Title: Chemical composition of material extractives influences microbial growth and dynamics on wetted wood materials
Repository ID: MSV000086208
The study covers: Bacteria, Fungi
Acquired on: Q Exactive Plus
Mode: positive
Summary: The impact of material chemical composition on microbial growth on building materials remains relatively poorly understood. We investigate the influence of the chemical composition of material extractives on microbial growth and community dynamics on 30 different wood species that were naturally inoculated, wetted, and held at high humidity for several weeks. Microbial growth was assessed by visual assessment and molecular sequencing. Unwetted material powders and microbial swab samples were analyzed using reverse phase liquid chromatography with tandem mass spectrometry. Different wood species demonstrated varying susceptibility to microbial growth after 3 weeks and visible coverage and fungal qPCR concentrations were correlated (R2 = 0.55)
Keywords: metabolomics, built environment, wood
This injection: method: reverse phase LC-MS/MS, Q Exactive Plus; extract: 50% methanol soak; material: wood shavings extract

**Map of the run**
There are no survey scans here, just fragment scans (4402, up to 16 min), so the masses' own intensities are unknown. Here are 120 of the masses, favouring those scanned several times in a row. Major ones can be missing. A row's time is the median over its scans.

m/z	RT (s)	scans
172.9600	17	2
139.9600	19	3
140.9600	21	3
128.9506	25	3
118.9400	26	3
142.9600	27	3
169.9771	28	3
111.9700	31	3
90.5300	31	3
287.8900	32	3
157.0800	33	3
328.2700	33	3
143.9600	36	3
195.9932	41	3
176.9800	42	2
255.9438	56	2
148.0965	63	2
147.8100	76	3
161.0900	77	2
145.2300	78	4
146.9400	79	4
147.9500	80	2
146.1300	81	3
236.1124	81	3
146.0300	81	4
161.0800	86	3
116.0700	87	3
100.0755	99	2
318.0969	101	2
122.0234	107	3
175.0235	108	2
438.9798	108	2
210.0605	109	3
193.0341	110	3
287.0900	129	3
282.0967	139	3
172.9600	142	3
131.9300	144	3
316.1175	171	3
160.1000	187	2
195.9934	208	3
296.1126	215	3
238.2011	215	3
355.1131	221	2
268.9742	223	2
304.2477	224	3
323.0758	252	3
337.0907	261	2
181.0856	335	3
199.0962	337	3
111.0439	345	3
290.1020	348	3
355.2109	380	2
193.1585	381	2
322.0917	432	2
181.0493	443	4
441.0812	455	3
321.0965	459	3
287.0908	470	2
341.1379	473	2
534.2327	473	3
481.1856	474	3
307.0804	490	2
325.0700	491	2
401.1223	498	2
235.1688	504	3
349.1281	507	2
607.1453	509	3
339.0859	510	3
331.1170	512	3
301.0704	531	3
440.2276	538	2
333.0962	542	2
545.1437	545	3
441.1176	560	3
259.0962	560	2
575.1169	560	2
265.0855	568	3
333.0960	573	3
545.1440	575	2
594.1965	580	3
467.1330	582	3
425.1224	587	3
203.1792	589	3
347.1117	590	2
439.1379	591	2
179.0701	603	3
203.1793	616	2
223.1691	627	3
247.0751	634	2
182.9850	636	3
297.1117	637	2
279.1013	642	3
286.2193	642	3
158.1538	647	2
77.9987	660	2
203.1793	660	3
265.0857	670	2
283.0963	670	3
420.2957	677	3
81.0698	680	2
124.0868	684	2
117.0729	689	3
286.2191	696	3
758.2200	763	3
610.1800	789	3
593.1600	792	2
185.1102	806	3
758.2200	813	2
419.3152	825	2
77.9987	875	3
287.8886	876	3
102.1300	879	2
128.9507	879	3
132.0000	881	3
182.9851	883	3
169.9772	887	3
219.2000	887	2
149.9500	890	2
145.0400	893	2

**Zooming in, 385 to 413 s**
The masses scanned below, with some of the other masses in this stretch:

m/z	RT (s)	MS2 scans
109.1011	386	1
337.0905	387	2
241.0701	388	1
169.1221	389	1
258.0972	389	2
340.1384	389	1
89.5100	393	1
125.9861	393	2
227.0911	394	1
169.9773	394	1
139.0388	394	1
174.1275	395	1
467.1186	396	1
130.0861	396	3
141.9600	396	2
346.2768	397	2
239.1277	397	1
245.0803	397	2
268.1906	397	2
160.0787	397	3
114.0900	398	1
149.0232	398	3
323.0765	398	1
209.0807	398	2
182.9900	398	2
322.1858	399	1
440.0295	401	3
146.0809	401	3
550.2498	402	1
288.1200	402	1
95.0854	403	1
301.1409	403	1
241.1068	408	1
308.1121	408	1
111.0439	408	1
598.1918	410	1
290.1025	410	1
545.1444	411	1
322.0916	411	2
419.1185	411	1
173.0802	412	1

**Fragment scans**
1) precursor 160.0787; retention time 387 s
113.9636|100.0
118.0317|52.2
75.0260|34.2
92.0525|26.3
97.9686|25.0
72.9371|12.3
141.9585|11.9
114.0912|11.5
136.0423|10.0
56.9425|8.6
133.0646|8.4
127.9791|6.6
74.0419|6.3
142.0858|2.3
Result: Precursor loses C3H6 to 118.0317. Small ions: 114.0912 C6H12NO+.

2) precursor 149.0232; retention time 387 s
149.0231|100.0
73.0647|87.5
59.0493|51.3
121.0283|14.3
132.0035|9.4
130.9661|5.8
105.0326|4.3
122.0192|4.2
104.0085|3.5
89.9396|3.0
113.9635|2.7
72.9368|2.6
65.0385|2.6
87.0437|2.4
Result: Best ion formula, uncertain: C8H5O3+. This scan alone may not settle the call. Some main peaks are unassigned, so the spectrum may be mixed.

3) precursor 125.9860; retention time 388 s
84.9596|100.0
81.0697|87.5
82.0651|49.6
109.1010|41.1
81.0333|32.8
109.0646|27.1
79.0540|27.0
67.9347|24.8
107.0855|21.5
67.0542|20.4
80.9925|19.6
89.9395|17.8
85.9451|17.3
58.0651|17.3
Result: Not annotated.

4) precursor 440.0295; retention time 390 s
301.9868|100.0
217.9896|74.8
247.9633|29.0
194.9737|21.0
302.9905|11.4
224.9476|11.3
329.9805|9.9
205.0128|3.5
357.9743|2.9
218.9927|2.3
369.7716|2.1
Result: Reads as inorganic or metal-containing ion. (p = 0.80)

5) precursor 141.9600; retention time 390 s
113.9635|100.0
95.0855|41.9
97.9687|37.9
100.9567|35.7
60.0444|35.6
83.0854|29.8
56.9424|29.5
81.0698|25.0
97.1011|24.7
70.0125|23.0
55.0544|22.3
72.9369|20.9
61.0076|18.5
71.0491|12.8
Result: No annotation.

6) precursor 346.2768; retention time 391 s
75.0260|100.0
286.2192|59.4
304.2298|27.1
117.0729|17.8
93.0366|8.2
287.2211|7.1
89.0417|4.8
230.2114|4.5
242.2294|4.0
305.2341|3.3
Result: Ranked ion formulas (unconfirmed): C19H40NO2S+, score 0.80. The first would be C19H39NO2S as [M+H]+. If C19H40NO2S+: assigned ions: 304.2298 C16H34NO2S+, 286.2192 C16H32NOS+, 230.2114 C13H28NO2+, 117.0729 C6H13S+, 93.0366 C3H9OS+, 89.0417 C4H9S+, 75.0260 C3H7S+. Precursor loses C3H6 to 304.2298.

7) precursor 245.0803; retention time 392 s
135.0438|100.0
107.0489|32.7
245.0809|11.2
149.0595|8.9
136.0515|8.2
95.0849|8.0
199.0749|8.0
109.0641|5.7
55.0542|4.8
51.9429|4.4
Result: [M+H]+ of C14H12O4; a weak lead is piceatannol, Oc1cc(O)cc(C=Cc2ccc(O)c(O)c2)c1 or something close to it. (p = 0.62).
Chance of each structure for C14H12O4 [M+H]+: piceatannol, Oc1cc(O)cc(C=Cc2ccc(O)c(O)c2)c1 (0.39); Oxyresveratrol, Oc1cc(O)cc(C=Cc2ccc(O)cc2O)c1 (0.07); Gnetol, Oc1cc(O)cc(C=Cc2c(O)cccc2O)c1 (0.04); other (0.50)
Peaks: 245.0809 C14H13O4+ precursor; 199.0749 C13H11O2+; 149.0595 C9H9O2+; 135.0438 C8H7O2+; 109.0641 C7H9O+; 107.0489 C7H7O+; 55.0542 C4H7+

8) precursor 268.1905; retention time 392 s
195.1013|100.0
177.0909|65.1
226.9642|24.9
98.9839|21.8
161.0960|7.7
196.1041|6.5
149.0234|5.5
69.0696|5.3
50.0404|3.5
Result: Ion formula C15H26NO3+; adduct and structure open. Some main peaks are unassigned, so the spectrum may be mixed.

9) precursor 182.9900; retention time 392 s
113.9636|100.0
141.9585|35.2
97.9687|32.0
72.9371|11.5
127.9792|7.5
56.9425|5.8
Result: Reads as inorganic or metal-containing ion. (p = 0.80)

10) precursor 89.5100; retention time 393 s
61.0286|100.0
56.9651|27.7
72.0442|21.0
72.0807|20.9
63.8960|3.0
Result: Not annotated.

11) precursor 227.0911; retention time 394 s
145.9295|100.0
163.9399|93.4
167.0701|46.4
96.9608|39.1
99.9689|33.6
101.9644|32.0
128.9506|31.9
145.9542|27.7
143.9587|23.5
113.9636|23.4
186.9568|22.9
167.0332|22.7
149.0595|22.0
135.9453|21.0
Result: Ion C11H15O5+, likely [M+H]+ of C11H14O5; structure open. Some main peaks are unassigned, so the spectrum may be mixed.

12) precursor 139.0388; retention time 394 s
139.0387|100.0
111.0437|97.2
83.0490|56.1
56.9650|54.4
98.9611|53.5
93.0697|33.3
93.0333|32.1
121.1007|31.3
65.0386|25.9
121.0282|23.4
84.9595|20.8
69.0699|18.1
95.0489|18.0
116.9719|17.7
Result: Ion formula C7H7O3+; adduct and structure open.

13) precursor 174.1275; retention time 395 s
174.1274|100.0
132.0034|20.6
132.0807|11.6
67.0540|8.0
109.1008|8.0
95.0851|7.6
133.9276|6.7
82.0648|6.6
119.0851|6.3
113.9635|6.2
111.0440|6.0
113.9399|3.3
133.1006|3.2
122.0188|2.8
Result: Best ion formula, uncertain: C12H16N+.

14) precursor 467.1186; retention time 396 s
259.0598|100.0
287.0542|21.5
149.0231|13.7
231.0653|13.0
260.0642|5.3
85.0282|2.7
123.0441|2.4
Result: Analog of Hovetrichoside C (O=C1c2c(OC3OC(CO)C(O)C(O)C3O)cc(O)cc2OC1(O)Cc1ccc(O)cc1); mass difference +15.9949, +O. Formula C21H22O12, [M+H]+. Likely change: an extra oxygen (hydroxylated or oxidized form). The link is tentative.
Peaks: 287.0542 C15H11O6+; 259.0598 C14H11O5+; 231.0653 C13H11O4+; 149.0231 C8H5O3+; 123.0441 C7H7O2+; 85.0282 C4H5O2+

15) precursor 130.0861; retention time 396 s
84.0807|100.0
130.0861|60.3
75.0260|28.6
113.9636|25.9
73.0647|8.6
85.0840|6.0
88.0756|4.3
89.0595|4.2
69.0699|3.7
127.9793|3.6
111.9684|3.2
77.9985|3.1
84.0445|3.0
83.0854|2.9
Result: Ion C6H12NO2+, likely [M+H]+ of C6H11NO2; structure open. (p = 0.98).
Peaks: 130.0861 C6H12NO2+ precursor; 89.0595 C4H9O2+; 88.0756 C4H10NO+; 84.0807 C5H10N+; 73.0647 C4H9O+

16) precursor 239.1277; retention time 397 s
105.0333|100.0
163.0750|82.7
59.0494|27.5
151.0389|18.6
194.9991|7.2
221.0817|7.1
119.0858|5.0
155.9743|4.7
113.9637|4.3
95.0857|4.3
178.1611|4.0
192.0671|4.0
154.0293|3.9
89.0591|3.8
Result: Ion C13H19O4+, likely [M+H]+ of C13H18O4; structure open. (p = 0.96).
Chance of each structure for C13H18O4 [M+H]+: 2-[2-(2-methoxyethoxy)ethoxy]-1-phenylethanone, COCCOCCOCC(=O)c1ccccc1 (0.14); 1-(2-hydroxypropoxy)propan-2-yl benzoate, CC(O)COCC(C)OC(=O)c1ccccc1 (0.09); other (0.77)
Peaks: 163.0750 C10H11O2+; 151.0389 C8H7O3+; 119.0858 C9H11+; 105.0333 C7H5O+; 95.0857 C7H11+; 59.0494 C3H7O+

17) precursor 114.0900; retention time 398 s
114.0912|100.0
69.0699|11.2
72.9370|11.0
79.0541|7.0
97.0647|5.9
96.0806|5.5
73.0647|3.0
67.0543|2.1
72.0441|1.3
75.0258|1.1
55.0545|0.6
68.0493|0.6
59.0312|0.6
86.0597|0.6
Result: Ion C6H12NO+, likely [M+H]+ of C6H11NO; structure open. (p = 0.89).
Peaks: 114.0912 C6H12NO+ precursor; 97.0647 C6H9O+; 96.0806 C6H10N+; 86.0597 C4H8NO+; 79.0541 C6H7+; 73.0647 C4H9O+; 72.0441 C3H6NO+; 69.0699 C5H9+; 68.0493 C4H6N+; 67.0543 C5H7+; 55.0545 C4H7+

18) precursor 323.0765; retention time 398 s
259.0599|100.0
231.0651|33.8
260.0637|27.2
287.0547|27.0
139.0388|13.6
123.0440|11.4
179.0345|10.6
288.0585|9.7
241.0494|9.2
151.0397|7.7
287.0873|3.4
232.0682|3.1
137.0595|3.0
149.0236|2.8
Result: Ion C15H15O8+, likely [M+H]+ of C15H14O8; structure open. (p = 0.72).
Peaks: 287.0547 C15H11O6+; 259.0599 C14H11O5+; 241.0494 C14H9O4+; 231.0651 C13H11O4+; 179.0345 C9H7O4+; 151.0397 C8H7O3+; 139.0388 C7H7O3+; 123.0440 C7H7O2+

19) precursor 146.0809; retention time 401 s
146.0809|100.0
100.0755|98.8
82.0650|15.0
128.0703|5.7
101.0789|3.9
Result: Ion formula C6H12NO3+; adduct and structure open. (p = 1.00). Class: Carboxylic acids and derivatives.
Peaks: 146.0809 C6H12NO3+ precursor; 128.0703 C6H10NO2+; 100.0755 C5H10NO+; 82.0650 C5H8N+

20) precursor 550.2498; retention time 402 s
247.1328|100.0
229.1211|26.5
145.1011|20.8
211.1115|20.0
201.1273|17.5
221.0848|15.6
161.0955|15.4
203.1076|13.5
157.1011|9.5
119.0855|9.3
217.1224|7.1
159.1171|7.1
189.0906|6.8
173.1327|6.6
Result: Small ions: 173.1327 C13H17+, 159.1171 C12H15+, 157.1011 C12H13+, 145.1011 C11H13+, 119.0855 C9H11+.

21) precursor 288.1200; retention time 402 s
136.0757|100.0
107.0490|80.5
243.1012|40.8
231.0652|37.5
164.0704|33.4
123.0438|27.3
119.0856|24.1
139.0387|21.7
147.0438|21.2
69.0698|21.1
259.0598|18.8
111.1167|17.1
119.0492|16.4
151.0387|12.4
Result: Best ion formula, uncertain: C14H19NNaO4+. (p = 0.60).
Peaks: 164.0704 C9H10NO2+; 151.0387 C8H7O3+; 147.0438 C9H7O2+; 139.0387 C7H7O3+; 136.0757 C8H10NO+; 123.0438 C7H7O2+; 119.0856 C9H11+; 119.0492 C8H7O+; 111.1167 C8H15+; 107.0490 C7H7O+; 69.0698 C5H9+

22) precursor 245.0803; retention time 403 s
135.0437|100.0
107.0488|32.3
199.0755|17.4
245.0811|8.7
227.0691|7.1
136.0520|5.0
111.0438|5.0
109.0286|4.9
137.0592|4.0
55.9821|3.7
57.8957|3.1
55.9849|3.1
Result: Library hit: piceatannol; C14H12O4; [M+H]+; Oc1cc(O)cc(C=Cc2ccc(O)c(O)c2)c1. Belongs to Phenylpropanoids and polyketides / Stilbenes.
Peaks: 245.0811 C14H13O4+ precursor; 227.0691 C14H11O3+; 199.0755 C13H11O2+; 137.0592 C8H9O2+; 135.0437 C8H7O2+; 111.0438 C6H7O2+; 109.0286 C6H5O2+; 107.0488 C7H7O+

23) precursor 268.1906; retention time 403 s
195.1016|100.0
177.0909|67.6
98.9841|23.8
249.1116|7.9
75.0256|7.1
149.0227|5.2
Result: Ion formula C15H26NO3+; adduct and structure open. (p = 0.99).
Peaks: 195.1016 C11H15O3+

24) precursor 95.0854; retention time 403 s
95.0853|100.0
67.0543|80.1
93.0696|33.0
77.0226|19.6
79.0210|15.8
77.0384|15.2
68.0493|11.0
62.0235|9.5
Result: Ion formula C7H11+; adduct and structure open. May be an in-source fragment.

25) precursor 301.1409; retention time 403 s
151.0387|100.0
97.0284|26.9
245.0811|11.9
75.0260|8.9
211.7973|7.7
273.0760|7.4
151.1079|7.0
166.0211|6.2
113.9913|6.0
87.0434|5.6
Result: Ion C16H22NaO4+, likely [M+Na]+ of C16H22O4; structure open. (p = 0.74).
Chance of each structure for C16H22O4 [M+Na]+: Dibutyl phthalate, CCCCOC(=O)c1ccccc1C(=O)OCCCC (0.34); other (0.66)
Peaks: 151.0387 C8H7O3+; 97.0284 C5H5O2+; 87.0434 C4H7O2+

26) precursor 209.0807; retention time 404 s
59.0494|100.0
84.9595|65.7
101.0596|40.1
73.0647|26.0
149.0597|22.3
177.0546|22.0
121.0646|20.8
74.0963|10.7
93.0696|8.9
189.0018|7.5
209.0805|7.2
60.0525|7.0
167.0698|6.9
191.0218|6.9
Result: Ion formula C11H13O4+; adduct and structure open. (p = 0.99).
Peaks: 209.0805 C11H13O4+ precursor; 177.0546 C10H9O3+; 167.0698 C9H11O3+; 149.0597 C9H9O2+; 121.0646 C8H9O+; 101.0596 C5H9O2+; 93.0696 C7H9+; 73.0647 C4H9O+; 59.0494 C3H7O+

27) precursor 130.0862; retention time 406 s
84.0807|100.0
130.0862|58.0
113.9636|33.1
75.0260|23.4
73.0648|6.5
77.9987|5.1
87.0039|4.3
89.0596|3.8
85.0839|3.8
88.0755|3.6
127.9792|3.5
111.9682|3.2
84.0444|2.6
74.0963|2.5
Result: Ion C6H12NO2+, likely [M+H]+ of C6H11NO2; structure open. (p = 0.96).
Chance of each structure for C6H11NO2 [M+H]+: Pipecolic acid, O=C(O)C1CCCCN1 (0.11); cycloleucine, NC1(C(=O)O)CCCC1 (0.04); other (0.85)
Peaks: 130.0862 C6H12NO2+ precursor; 84.0807 C5H10N+; 73.0648 C4H9O+

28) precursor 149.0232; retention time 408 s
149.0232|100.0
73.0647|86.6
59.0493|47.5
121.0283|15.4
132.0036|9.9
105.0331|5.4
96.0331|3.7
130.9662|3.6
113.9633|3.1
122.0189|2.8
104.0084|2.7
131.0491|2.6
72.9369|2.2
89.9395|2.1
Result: Best ion formula, uncertain: C8H5O3+. This scan alone may not settle the call. Some main peaks are unassigned, so the spectrum may be mixed.

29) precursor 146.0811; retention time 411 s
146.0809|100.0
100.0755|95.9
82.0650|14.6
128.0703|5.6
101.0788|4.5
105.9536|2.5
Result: Ion C6H12NO3+, likely [M+H]+ of C6H11NO3; structure open. (p = 0.99). Class: Carboxylic acids and derivatives.
Chance of each structure for C6H11NO3 [M+H]+: CN1CC(O)CC1C(=O)O (0.16); O=C(O)C1CCC(O)CN1 (0.09); other (0.75)
Peaks: 146.0809 C6H12NO3+ precursor; 128.0703 C6H10NO2+; 100.0755 C5H10NO+; 82.0650 C5H8N+

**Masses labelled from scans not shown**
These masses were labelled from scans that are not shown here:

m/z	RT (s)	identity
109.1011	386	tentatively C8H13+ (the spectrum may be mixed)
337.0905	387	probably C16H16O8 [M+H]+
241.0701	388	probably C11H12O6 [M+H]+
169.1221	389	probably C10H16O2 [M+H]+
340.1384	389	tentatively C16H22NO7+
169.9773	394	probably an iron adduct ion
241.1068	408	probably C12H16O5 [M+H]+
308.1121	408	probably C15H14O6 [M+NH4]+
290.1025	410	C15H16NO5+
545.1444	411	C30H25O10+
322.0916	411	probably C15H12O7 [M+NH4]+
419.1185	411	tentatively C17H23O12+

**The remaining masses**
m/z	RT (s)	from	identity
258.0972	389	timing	probably [M+NH4]+ of the molecule that gives 241.0701 (C11H12O6)
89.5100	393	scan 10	not assigned
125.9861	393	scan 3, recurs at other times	not assigned (perhaps background, or a peak's tail)
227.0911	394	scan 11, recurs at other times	probably C11H14O5 [M+H]+ (the spectrum may be mixed) (perhaps background, or a peak's tail)
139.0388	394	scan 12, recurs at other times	probably C7H7O3+ (perhaps background, or a peak's tail)
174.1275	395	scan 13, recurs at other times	tentatively C12H16N+ (perhaps background, or a peak's tail)
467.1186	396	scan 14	probably C21H22O12 [M+H]+
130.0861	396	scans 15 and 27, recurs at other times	probably C6H11NO2 [M+H]+ (perhaps background, or a peak's tail)
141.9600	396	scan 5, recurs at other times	not assigned (perhaps background, or a peak's tail)
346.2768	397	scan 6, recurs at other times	not assigned (perhaps background, or a peak's tail)
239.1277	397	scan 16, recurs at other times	probably C13H18O4 [M+H]+ (perhaps background, or a peak's tail)
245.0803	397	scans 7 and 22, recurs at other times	putatively piceatannol, C14H12O4 [M+H]+ (perhaps background, or a peak's tail)
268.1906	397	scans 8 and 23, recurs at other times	probably C15H26NO3+ (the spectrum may be mixed) (perhaps background, or a peak's tail)
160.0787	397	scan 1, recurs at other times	not assigned (perhaps background, or a peak's tail)
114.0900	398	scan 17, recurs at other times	probably C6H11NO [M+H]+ (perhaps background, or a peak's tail)
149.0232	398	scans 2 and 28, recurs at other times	tentatively C8H5O3+ (the spectrum may be mixed) (perhaps background, or a peak's tail)
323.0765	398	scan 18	probably C15H14O8 [M+H]+
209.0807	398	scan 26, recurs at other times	C11H13O4+ (perhaps background, or a peak's tail)
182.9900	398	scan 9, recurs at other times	probably an inorganic or metal-containing ion (perhaps background, or a peak's tail)
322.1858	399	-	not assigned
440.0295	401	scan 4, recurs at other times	probably an inorganic or metal-containing ion (perhaps background, or a peak's tail)
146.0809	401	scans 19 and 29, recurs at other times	probably C6H11NO3 [M+H]+ (perhaps background, or a peak's tail)
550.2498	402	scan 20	not assigned
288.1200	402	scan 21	tentatively C14H19NNaO4+
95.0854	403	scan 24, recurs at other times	probably C7H11+ (perhaps background, or a peak's tail)
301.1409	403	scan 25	probably C16H22O4 [M+Na]+
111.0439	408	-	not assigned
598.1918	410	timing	probably [2M+NH4]+ of the molecule that gives 308.1121 (C15H14O6)
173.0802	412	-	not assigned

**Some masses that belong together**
- At 388 s, 2 masses probably come from one molecule, C11H12O6: 241.0701 [M+H]+ and 258.0972 [M+NH4]+.
- At 408 s, 2 masses probably come from one molecule, C15H14O6: 308.1121 [M+NH4]+ and 598.1918 [2M+NH4]+.